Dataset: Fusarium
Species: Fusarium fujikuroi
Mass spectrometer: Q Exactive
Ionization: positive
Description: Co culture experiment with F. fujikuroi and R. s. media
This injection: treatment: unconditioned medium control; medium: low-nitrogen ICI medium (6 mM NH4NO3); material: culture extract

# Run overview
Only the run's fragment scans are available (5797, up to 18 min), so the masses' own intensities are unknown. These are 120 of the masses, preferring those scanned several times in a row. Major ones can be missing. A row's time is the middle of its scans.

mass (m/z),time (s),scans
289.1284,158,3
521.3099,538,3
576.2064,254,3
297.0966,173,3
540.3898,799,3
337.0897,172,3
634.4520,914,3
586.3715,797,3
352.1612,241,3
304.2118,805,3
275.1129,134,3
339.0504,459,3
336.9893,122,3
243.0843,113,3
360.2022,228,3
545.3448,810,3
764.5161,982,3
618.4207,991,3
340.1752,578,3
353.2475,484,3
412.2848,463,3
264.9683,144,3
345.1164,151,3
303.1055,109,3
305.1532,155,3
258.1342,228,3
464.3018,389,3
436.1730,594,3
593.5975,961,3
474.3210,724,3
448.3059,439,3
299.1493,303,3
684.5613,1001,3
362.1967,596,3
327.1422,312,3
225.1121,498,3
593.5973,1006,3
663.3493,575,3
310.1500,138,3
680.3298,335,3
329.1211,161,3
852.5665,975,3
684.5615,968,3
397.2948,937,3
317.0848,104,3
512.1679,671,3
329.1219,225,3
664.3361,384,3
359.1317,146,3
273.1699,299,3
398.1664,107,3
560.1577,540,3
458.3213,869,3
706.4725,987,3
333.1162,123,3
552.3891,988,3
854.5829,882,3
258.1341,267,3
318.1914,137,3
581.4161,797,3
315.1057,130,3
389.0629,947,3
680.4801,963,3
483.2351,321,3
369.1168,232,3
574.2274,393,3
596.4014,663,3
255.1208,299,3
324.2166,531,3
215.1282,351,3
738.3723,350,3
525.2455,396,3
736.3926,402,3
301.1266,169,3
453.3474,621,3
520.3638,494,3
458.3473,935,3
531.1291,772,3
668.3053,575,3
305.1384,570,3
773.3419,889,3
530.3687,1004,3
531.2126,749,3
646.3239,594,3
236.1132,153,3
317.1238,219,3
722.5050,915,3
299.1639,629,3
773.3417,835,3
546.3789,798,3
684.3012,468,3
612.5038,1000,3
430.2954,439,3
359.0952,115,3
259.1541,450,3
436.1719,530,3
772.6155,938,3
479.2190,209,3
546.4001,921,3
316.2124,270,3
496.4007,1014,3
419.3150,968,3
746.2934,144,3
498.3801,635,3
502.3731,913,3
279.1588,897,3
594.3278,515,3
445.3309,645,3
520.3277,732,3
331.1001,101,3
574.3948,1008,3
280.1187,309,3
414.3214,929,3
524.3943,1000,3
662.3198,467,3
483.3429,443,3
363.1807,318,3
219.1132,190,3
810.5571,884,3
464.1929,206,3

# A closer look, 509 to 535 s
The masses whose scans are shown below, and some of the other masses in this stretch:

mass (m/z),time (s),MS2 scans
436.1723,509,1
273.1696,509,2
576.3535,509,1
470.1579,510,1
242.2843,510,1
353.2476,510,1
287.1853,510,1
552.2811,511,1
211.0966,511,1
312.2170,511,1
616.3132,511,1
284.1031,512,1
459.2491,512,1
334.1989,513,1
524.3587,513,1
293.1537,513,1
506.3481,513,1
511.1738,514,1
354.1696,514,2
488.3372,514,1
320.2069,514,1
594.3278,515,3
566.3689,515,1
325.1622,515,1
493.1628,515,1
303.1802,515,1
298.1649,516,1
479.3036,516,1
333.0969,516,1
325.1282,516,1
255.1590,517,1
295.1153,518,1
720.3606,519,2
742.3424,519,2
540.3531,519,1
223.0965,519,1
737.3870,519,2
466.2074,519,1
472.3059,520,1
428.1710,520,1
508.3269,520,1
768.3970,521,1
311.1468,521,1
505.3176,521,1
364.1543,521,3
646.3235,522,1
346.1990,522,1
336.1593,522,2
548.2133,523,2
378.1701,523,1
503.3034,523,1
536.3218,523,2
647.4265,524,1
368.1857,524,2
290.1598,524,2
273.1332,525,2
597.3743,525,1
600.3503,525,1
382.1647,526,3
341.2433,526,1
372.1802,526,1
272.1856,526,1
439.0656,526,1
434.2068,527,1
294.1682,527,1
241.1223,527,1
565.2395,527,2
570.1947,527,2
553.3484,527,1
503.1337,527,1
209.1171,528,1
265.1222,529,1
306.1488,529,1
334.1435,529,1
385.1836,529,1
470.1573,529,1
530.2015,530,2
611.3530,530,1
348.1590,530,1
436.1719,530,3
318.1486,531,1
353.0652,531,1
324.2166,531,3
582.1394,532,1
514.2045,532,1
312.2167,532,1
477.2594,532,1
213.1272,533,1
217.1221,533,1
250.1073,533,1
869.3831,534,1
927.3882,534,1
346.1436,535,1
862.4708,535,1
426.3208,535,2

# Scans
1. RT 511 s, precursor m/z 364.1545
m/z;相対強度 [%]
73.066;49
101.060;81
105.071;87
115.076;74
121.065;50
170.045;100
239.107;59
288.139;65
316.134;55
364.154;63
Best ion formula, uncertain: C22H22NO4+. Estimated probability 0.77.
Fragment ions:
  73.066: C4H9O+
  101.060: C5H9O2+
  105.071: C8H9+
  115.076: C6H11O2+
  121.065: C8H9O+
  170.045: C7H8NO4+
  239.107: C16H15O2+
  288.139: C20H18NO+ loss of C2H4O3
  316.134: C21H18NO2+ loss of CH4O2
  364.154: C22H22NO4+ precursor

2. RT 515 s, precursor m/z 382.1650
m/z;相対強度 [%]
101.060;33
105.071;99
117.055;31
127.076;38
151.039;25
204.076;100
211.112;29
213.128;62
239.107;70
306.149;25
Best ion formula, uncertain: C22H24NO5+. Estimated probability 0.82.
Fragment ions:
  101.060: C5H9O2+
  105.071: C8H9+
  117.055: C5H9O3+
  127.076: C7H11O2+
  151.039: C8H7O3+
  211.112: C15H15O+
  213.128: C15H17O+
  239.107: C16H15O2+
  306.149: C20H20NO2+ loss of C2H4O3

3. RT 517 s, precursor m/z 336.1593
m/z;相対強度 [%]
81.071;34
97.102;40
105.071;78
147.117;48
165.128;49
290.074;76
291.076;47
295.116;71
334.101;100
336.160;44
Best ion formula, uncertain: C21H22NO3+. This scan alone may not settle the call. Estimated probability 0.88.
Fragment ions:
  81.071: C6H9+
  97.102: C7H13+
  105.071: C8H9+
  147.117: C11H15+
  165.128: C11H17O+
  336.160: C21H22NO3+ precursor

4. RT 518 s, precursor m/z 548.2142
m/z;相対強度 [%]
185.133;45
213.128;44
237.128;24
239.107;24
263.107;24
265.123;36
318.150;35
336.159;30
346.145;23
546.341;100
Ion C27H34NO11+, likely [M+H]+ of C27H33NO11; structure open. Estimated probability 0.87.
Fragment ions:
  185.133: C14H17+
  213.128: C15H17O+
  237.128: C17H17O+
  239.107: C16H15O2+
  263.107: C18H15O2+
  265.123: C18H17O2+
  318.150: C21H20NO2+
  336.159: C21H22NO3+

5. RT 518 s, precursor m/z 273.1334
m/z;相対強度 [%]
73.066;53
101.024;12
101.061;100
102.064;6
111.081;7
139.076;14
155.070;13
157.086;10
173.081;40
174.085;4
Composition C13H21O6+; not identified further. This ion alone may not settle the call. Estimated probability 0.93.
Fragment ions:
  73.066: C4H9O+
  101.024: C4H5O3+
  101.061: C5H9O2+
  111.081: C7H11O+
  139.076: C8H11O2+
  155.070: C8H11O3+
  157.086: C8H13O3+
  173.081: C8H13O4+

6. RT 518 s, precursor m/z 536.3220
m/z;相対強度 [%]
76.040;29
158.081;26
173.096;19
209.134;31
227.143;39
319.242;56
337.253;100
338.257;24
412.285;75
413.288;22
Small ions: 76.040 C2H6NO2+.

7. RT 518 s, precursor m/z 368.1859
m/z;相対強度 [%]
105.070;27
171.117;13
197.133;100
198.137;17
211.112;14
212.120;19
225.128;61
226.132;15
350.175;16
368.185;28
Composition C22H26NO4+; not identified further. Estimated probability 0.99.
Fragment ions:
  105.070: C8H9+
  171.117: C13H15+
  197.133: C15H17+
  211.112: C15H15O+
  212.120: C15H16O+•
  225.128: C16H17O+
  350.175: C22H24NO3+ loss of H2O
  368.185: C22H26NO4+ precursor

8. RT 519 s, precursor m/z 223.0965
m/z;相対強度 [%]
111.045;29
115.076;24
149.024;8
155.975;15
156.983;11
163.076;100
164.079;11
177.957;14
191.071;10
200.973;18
Composition C12H15O4+; not identified further. Estimated probability 0.99.
Fragment ions:
  111.045: C6H7O2+
  115.076: C6H11O2+
  149.024: C8H5O3+ loss of C4H10O
  163.076: C10H11O2+ loss of C2H4O2
  191.071: C11H11O3+ loss of CH4O

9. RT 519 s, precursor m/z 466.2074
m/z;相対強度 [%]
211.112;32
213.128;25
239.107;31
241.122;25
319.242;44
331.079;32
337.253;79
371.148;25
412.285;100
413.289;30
Not annotated.

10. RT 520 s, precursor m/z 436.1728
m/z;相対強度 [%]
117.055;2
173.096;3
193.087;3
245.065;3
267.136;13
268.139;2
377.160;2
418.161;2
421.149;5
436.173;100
Best ion formula, uncertain: C23H27NNaO6+. Estimated probability 0.51.
Fragment ions:
  117.055: C5H9O3+
  173.096: C12H13O+
  193.087: C11H13O3+
  245.065: C11H12NNaO4+•
  267.136: C16H20NaO2+
  377.160: C21H24NNaO4+•
  421.149: C22H24NNaO6+•
  436.173: C23H27NNaO6+ precursor

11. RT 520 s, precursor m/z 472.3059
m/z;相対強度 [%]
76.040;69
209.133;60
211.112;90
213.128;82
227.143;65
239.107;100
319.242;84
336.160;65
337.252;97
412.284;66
Ion C28H42NO5+, likely [M+H-2H2O]+ of C28H45NO7; structure open. Estimated probability 0.84. Likely class: Steroids and steroid derivatives.
Ranked candidates for C28H45NO7 [M+H-2H2O]+:
  CC(=O)OC1CC2C(C(O)CC3CC(O)CCC32C)C2CCC(C(C)CCC(=O)NCC(=O)O)C12C (in silico), p=8%
  CC(=O)OC1CC2CC(O)CCC2(C)C2CC(O)C3(C)C(C(C)CCC(=O)NCC(=O)O)CCC3C12 (in silico), p=7%
  other, p=85%
Fragment ions:
  76.040: C2H6NO2+
  209.133: C16H17+
  211.112: C15H15O+
  213.128: C15H17O+
  227.143: C16H19O+
  239.107: C16H15O2+
  319.242: C24H31+
  337.252: C24H33O+
  412.284: C26H38NO3+ loss of C2H4O2

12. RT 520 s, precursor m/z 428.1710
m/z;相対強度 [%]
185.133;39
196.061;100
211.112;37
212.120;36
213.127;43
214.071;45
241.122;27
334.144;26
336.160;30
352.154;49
Likely calcium adduct ion: CaC17H30N3O7+. Estimated probability 0.65.

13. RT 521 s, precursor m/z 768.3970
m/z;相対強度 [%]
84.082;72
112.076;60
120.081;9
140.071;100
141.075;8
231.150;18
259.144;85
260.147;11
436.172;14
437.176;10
Small ions: 120.081 C8H10N+, 112.076 C6H10NO+, 84.082 C5H10N+.

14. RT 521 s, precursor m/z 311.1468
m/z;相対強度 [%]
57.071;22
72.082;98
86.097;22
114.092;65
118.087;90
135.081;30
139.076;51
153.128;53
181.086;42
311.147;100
Small ions: 118.087 C5H12NO2+, 86.097 C5H12N+, 72.082 C4H10N+, 57.071 C4H9+.

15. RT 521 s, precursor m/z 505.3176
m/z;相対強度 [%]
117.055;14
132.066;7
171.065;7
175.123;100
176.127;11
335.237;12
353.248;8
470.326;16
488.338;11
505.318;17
Small ions: 132.066 C5H10NO3+, 117.055 C5H9O3+. Ranked ion formulas (unconfirmed): C30H41N4O3+ 0.13.

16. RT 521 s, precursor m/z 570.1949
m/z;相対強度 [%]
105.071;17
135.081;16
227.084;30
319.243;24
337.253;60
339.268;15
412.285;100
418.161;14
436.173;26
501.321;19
Ion C27H33NNaO11+, likely [M+Na]+ of C27H33NO11; structure open. This ion alone may not settle the call. Estimated probability 0.78.
Fragment ions:
  105.071: C8H9+
  135.081: C9H11O+
  436.173: C23H27NNaO6+

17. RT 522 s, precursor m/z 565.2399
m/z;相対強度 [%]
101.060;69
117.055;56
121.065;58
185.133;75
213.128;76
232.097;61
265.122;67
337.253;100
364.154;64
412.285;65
Elutes with scan 16, and the two masses fit one molecule, C27H33NO11, as [M+Na]+ there and [M+NH4]+ here. So this ion is probably C27H37N2O11+.
Fragment ions:
  101.060: C5H9O2+
  117.055: C5H9O3+
  121.065: C8H9O+
  185.133: C14H17+
  213.128: C15H17O+
  232.097: C13H14NO3+
  265.122: C18H17O2+
  337.253: C24H33O+
  364.154: C19H24O7+•

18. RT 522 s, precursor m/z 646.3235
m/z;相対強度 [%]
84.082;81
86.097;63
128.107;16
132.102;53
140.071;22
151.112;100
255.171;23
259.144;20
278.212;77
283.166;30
Small ions: 86.097 C5H12N+, 84.082 C5H10N+.

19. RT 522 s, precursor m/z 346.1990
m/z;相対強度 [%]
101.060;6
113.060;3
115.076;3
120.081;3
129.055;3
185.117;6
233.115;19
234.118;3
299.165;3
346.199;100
Best ion formula, uncertain: C18H29NNaO4+. Estimated probability 0.51.
Fragment ions:
  101.060: C5H9O2+
  113.060: C6H9O2+
  115.076: C6H11O2+
  120.081: C8H10N+
  129.055: C6H9O3+
  185.117: C10H17O3+
  233.115: C12H18NaO3+
  346.199: C18H29NNaO4+ precursor

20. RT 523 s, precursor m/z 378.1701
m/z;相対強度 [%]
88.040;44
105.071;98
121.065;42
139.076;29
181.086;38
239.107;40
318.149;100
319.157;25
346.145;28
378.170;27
Best ion formula, uncertain: C23H24NO4+. This ion alone may not settle the call. Estimated probability 0.56.
Fragment ions:
  88.040: C3H6NO2+
  105.071: C8H9+
  121.065: C8H9O+
  139.076: C8H11O2+
  181.086: C10H13O3+
  239.107: C16H15O2+
  318.149: C21H20NO2+ loss of C2H4O2
  319.157: C21H21NO2+•
  346.145: C22H20NO3+ loss of CH4O
  378.170: C23H24NO4+ precursor

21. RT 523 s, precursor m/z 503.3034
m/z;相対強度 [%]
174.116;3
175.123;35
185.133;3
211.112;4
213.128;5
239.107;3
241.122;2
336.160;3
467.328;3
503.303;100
No confident match or formula.

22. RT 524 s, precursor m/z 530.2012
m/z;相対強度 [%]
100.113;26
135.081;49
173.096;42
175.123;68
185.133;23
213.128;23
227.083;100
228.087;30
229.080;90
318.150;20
Ion C27H32NO10+, likely [M+H]+ of C27H31NO10; structure open. This scan alone may not settle the call. Estimated probability 0.83.
Fragment ions:
  100.113: C6H14N+
  135.081: C9H11O+
  173.096: C12H13O+
  185.133: C14H17+
  213.128: C15H17O+
  318.150: C21H20NO2+

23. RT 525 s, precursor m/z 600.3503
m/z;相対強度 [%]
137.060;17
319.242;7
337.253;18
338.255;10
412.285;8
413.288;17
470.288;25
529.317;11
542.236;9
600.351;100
Best ion formula, uncertain: C32H51NNaO8+. This ion alone may not settle the call. Estimated probability 0.74.
Fragment ions:
  137.060: C8H9O2+
  338.255: C16H36NO6+
  413.288: C21H42NaO6+
  470.288: C26H41NNaO5+
  600.351: C32H51NNaO8+ precursor

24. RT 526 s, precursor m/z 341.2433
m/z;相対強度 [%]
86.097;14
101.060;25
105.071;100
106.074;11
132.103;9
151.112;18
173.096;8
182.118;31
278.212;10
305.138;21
[M+NH4]+ of C18H29NO4; probably JA-L-Ile, CCC=CCC1C(=O)CCC1CC(=O)NC(C(=O)O)C(C)CC or a near isomer. Estimated probability 0.80. Likely class: Carboxylic acids and derivatives.
Ranked candidates for C18H29NO4 [M+NH4]+:
  JA-L-Ile, CCC=CCC1C(=O)CCC1CC(=O)NC(C(=O)O)C(C)CC, p=30%
  CCC=CCC1C(=O)CCC1CC(=O)NC(CC(C)C)C(=O)O, p=6%
  other, p=64%
Fragment ions:
  86.097: C5H12N+
  101.060: C5H9O2+
  105.071: C8H9+
  132.103: C6H14NO2+
  151.112: C10H15O+
  173.096: C12H13O+
  182.118: C10H16NO2+
  278.212: C17H28NO2+ loss of CH5NO2

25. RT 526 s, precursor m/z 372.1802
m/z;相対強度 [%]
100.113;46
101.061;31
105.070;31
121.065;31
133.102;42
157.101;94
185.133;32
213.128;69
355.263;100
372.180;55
Ion C21H26NO5+, likely [M+H]+ of C21H25NO5; structure open. Estimated probability 0.78.
Fragment ions:
  100.113: C6H14N+
  101.061: C5H9O2+
  105.070: C8H9+
  121.065: C8H9O+
  133.102: C10H13+
  157.101: C12H13+
  185.133: C14H17+
  213.128: C15H17O+
  372.180: C21H26NO5+ precursor

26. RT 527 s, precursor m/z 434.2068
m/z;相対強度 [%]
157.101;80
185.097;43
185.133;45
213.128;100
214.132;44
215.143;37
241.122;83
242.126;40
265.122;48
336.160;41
Small ions: 157.101 C12H13+. Ranked ion formulas (unconfirmed): C25H28N3O4+ 0.43.

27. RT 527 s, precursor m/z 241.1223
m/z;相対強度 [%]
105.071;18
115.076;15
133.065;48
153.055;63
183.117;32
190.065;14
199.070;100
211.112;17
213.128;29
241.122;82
Best ion formula, uncertain: C16H17O2+. Estimated probability 0.65.
Fragment ions:
  105.071: C8H9+
  115.076: C6H11O2+
  133.065: C9H9O+
  183.117: C14H15+ loss of C2H2O2
  211.112: C15H15O+ loss of CH2O
  213.128: C15H17O+ loss of CO
  241.122: C16H17O2+ precursor

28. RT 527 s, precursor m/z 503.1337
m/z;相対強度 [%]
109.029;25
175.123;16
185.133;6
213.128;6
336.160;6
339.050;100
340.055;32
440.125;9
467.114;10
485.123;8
Small ions: 109.029 C6H5O2+. Ranked ion formulas (unconfirmed): C20H27N2O11S+ 0.37.

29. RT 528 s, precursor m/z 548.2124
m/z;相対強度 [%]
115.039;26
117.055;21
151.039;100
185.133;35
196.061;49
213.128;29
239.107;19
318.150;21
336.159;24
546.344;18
Ion C27H34NO11+, likely [M+H]+ of C27H33NO11; structure open. This scan alone may not settle the call. Estimated probability 0.80.
Fragment ions:
  115.039: C5H7O3+
  117.055: C5H9O3+
  151.039: C8H7O3+
  185.133: C14H17+
  196.061: C9H10NO4+
  213.128: C15H17O+
  239.107: C16H15O2+
  318.150: C21H20NO2+
  336.159: C21H22NO3+

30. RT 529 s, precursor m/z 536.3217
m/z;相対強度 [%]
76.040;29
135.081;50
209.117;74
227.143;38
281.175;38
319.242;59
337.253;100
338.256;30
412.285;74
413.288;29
Best ion formula, uncertain: C29H46NO8+. Estimated probability 0.51.
Fragment ions:
  76.040: C2H6NO2+
  135.081: C9H11O+
  209.117: C12H17O3+
  227.143: C16H19O+
  281.175: C16H25O4+
  337.253: C24H33O+
  412.285: C26H38NO3+

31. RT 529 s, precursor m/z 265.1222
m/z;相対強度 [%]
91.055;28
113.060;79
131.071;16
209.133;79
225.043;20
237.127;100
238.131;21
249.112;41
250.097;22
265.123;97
Ion C18H17O2+, likely [M+H]+ of C18H16O2; structure open. Estimated probability 0.75.
Fragment ions:
  91.055: C7H7+
  113.060: C6H9O2+
  209.133: C16H17+ loss of C2O2
  237.127: C17H17O+ loss of CO
  265.123: C18H17O2+ precursor

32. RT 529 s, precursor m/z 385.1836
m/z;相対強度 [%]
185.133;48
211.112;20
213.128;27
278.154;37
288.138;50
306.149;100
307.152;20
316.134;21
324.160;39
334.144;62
Likely calcium adduct ion: CaC17H33N2O3S+. Estimated probability 0.67.

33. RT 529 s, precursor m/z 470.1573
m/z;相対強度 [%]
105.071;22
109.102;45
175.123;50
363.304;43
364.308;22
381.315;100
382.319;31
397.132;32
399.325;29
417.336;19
Small ions: 109.102 C8H13+, 105.071 C8H9+.

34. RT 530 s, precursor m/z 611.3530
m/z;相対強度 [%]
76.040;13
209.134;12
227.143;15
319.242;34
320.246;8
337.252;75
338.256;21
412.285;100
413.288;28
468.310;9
Small ions: 76.040 C2H6NO2+. Ranked ion formulas (unconfirmed): C31H51N2O10+ 0.10.

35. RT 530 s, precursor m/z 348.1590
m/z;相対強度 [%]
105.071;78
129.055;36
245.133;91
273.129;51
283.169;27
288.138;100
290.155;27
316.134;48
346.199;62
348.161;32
Best ion formula, uncertain: C22H22NO3+. Estimated probability 0.77.
Fragment ions:
  105.071: C8H9+
  129.055: C6H9O3+
  245.133: C19H17+
  273.129: C20H17O+ loss of C2H5NO2
  288.138: C20H18NO+ loss of C2H4O2
  290.155: C20H20NO+ loss of C2H2O2
  316.134: C21H18NO2+ loss of CH4O
  348.161: C22H22NO3+ precursor

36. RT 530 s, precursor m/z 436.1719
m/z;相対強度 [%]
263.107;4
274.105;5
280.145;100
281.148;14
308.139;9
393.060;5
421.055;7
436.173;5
Best ion formula, uncertain: C23H27NNaO6+. This ion alone may not settle the call. Estimated probability 0.86.
Fragment ions:
  274.105: C13H17NNaO4+
  280.145: C17H21NaO2+•
  436.173: C23H27NNaO6+ precursor

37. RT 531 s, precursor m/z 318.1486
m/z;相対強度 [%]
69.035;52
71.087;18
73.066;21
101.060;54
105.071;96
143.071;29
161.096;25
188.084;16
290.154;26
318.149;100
Best ion formula, uncertain: C21H20NO2+. Estimated probability 0.65.
Fragment ions:
  69.035: C4H5O+
  71.087: C5H11+
  73.066: C4H9O+
  101.060: C5H9O2+
  105.071: C8H9+
  161.096: C11H13O+
  188.084: C12H12O2+•
  290.154: C20H20NO+ loss of CO
  318.149: C21H20NO2+ precursor

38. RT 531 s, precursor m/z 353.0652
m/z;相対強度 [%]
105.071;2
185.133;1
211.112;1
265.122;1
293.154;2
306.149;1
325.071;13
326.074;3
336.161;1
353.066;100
Best ion formula, uncertain: C19H13O7+. Estimated probability 0.78.
Fragment ions:
  325.071: C18H13O6+ loss of CO
  353.066: C19H13O7+ precursor

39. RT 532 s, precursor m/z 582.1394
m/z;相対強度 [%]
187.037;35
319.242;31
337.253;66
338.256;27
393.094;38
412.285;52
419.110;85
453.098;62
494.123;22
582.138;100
Mass differences fit C5H7NO3 to 453.098.

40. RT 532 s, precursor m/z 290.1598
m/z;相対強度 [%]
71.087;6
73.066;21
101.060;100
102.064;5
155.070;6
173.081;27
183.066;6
Ion C13H24NO6+, likely [M+NH4]+ of C13H20O6; structure open. Estimated probability 0.86.
Fragment ions:
  71.087: C5H11+
  73.066: C4H9O+
  101.060: C5H9O2+
  155.070: C8H11O3+
  173.081: C8H13O4+

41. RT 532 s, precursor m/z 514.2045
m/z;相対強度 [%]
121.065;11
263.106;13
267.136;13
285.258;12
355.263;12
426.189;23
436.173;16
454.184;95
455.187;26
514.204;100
Ion C25H33NNaO9+, likely [M+Na]+ of C25H33NO9; structure open. Estimated probability 0.79.
Fragment ions:
  121.065: C8H9O+
  267.136: C16H20NaO2+
  426.189: C22H29NNaO6+ loss of C3H4O3
  436.173: C23H27NNaO6+ loss of C2H6O3
  454.184: C23H29NNaO7+ loss of C2H4O2
  514.204: C25H33NNaO9+ precursor

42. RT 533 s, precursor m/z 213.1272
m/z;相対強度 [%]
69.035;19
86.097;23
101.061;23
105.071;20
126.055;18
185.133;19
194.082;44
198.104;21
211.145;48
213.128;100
Mass differences fit CO to 185.133. Small ions: 105.071 C8H9+, 69.035 C4H5O+.

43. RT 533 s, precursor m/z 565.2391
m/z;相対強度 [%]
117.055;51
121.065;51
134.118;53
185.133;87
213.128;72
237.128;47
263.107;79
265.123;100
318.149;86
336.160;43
Elutes with scan 16, and the two masses fit one molecule, C27H33NO11, as [M+Na]+ there and [M+NH4]+ here. The ion is then C27H37N2O11+.
Fragment ions:
  117.055: C5H9O3+
  121.065: C8H9O+
  134.118: C6H16NO2+
  185.133: C14H17+
  213.128: C15H17O+
  237.128: C17H17O+
  263.107: C18H15O2+
  265.123: C18H17O2+
  336.160: C21H22NO3+

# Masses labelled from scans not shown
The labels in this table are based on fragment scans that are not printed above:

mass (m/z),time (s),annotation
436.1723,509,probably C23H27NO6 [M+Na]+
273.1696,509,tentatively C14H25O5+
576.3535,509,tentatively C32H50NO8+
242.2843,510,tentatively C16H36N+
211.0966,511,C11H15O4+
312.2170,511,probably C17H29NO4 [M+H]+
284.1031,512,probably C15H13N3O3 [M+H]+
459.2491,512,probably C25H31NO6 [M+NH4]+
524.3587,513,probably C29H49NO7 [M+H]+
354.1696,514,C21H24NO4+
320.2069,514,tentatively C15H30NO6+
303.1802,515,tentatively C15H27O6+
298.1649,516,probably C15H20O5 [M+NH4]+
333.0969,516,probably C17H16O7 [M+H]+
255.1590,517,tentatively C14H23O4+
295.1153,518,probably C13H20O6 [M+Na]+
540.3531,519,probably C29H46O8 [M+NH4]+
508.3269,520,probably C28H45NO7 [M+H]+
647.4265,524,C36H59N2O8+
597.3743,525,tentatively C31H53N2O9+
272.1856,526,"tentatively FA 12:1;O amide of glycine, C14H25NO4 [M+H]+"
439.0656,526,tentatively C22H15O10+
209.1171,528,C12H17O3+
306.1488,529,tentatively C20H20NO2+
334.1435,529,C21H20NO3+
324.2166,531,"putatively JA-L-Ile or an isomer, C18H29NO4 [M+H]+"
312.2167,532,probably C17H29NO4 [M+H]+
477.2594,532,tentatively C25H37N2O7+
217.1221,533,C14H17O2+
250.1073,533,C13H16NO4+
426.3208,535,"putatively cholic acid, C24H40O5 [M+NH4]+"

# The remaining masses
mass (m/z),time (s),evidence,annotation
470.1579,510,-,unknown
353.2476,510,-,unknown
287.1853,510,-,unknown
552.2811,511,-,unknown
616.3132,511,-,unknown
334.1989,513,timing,probably [M+Na]+ of the molecule that gives 312.2170 (C17H29NO4)
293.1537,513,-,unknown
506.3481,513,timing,probably [M+H-H2O]+ of the molecule that gives 524.3587 (C29H49NO7)
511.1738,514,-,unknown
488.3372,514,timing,probably [M+H-2H2O]+ of the molecule that gives 524.3587 (C29H49NO7)
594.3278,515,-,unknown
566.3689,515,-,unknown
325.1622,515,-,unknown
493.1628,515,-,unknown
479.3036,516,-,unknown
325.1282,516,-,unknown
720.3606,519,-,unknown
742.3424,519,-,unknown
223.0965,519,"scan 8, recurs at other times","C12H15O4+ (perhaps background, or a peak's tail)"
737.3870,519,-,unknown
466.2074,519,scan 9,unknown
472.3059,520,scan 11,probably C28H45NO7 [M+H-2H2O]+
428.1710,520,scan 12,probably a calcium adduct ion
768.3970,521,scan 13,unknown
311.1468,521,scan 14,unknown
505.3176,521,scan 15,unknown
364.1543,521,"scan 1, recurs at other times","tentatively C22H22NO4+ (perhaps background, or a peak's tail)"
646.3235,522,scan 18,unknown
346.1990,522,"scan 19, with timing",probably [M+Na]+ of the molecule that gives 341.2433 (likely JA-L-Ile or an isomer)
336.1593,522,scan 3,tentatively C21H22NO3+
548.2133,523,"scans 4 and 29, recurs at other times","probably C27H33NO11 [M+H]+ (perhaps background, or a peak's tail)"
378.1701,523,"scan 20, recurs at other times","tentatively C23H24NO4+ (perhaps background, or a peak's tail)"
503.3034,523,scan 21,unknown
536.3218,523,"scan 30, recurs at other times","tentatively C29H46NO8+ (perhaps background, or a peak's tail)"
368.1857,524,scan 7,C22H26NO4+
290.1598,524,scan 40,probably C13H20O6 [M+NH4]+
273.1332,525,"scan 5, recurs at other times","probably C13H21O6+ (perhaps background, or a peak's tail)"
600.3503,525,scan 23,tentatively C32H51NNaO8+
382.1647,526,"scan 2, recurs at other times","tentatively C22H24NO5+ (perhaps background, or a peak's tail)"
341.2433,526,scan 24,"likely JA-L-Ile or an isomer, C18H29NO4 [M+NH4]+"
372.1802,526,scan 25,probably C21H25NO5 [M+H]+
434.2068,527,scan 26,unknown
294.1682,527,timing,probably [M+Na]+ of the molecule that gives 272.1856 (tentatively FA 12:1;O amide of glycine)
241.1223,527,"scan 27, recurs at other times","tentatively C16H17O2+ (perhaps background, or a peak's tail)"
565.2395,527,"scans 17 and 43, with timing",probably [M+NH4]+ of the molecule that gives 570.1947 (C27H33NO11)
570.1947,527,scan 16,probably C27H33NO11 [M+Na]+
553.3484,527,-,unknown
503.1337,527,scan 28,unknown
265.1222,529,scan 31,probably C18H16O2 [M+H]+
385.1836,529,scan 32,probably a calcium adduct ion
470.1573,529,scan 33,unknown
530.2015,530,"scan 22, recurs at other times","probably C27H31NO10 [M+H]+ (perhaps background, or a peak's tail)"
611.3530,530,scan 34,unknown
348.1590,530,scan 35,tentatively C22H22NO3+
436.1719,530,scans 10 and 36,tentatively C23H27NNaO6+
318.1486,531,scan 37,tentatively C21H20NO2+
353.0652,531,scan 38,tentatively C19H13O7+
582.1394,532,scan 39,unknown
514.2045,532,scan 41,probably C25H33NO9 [M+Na]+
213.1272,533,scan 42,unknown
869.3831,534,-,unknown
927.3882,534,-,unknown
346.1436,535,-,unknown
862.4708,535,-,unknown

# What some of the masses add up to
- At 511 s, 2 masses probably come from one molecule, C17H29NO4: 312.2170 [M+H]+ and 334.1989 [M+Na]+.
- At 513 s, 3 masses probably come from one molecule, C29H49NO7: 524.3587 [M+H]+, 506.3481 [M+H-H2O]+ and 488.3372 [M+H-2H2O]+.
- At 526 s, 2 masses probably come from one molecule, likely JA-L-Ile or an isomer (C18H29NO4): 341.2433 [M+NH4]+ and 346.1990 [M+Na]+.
- At 526 s, 2 masses probably come from one molecule, tentatively FA 12:1;O amide of glycine (C14H25NO4): 272.1856 [M+H]+ and 294.1682 [M+Na]+.
- At 527 s, 2 masses probably come from one molecule, C27H33NO11: 570.1947 [M+Na]+ and 565.2395 [M+NH4]+.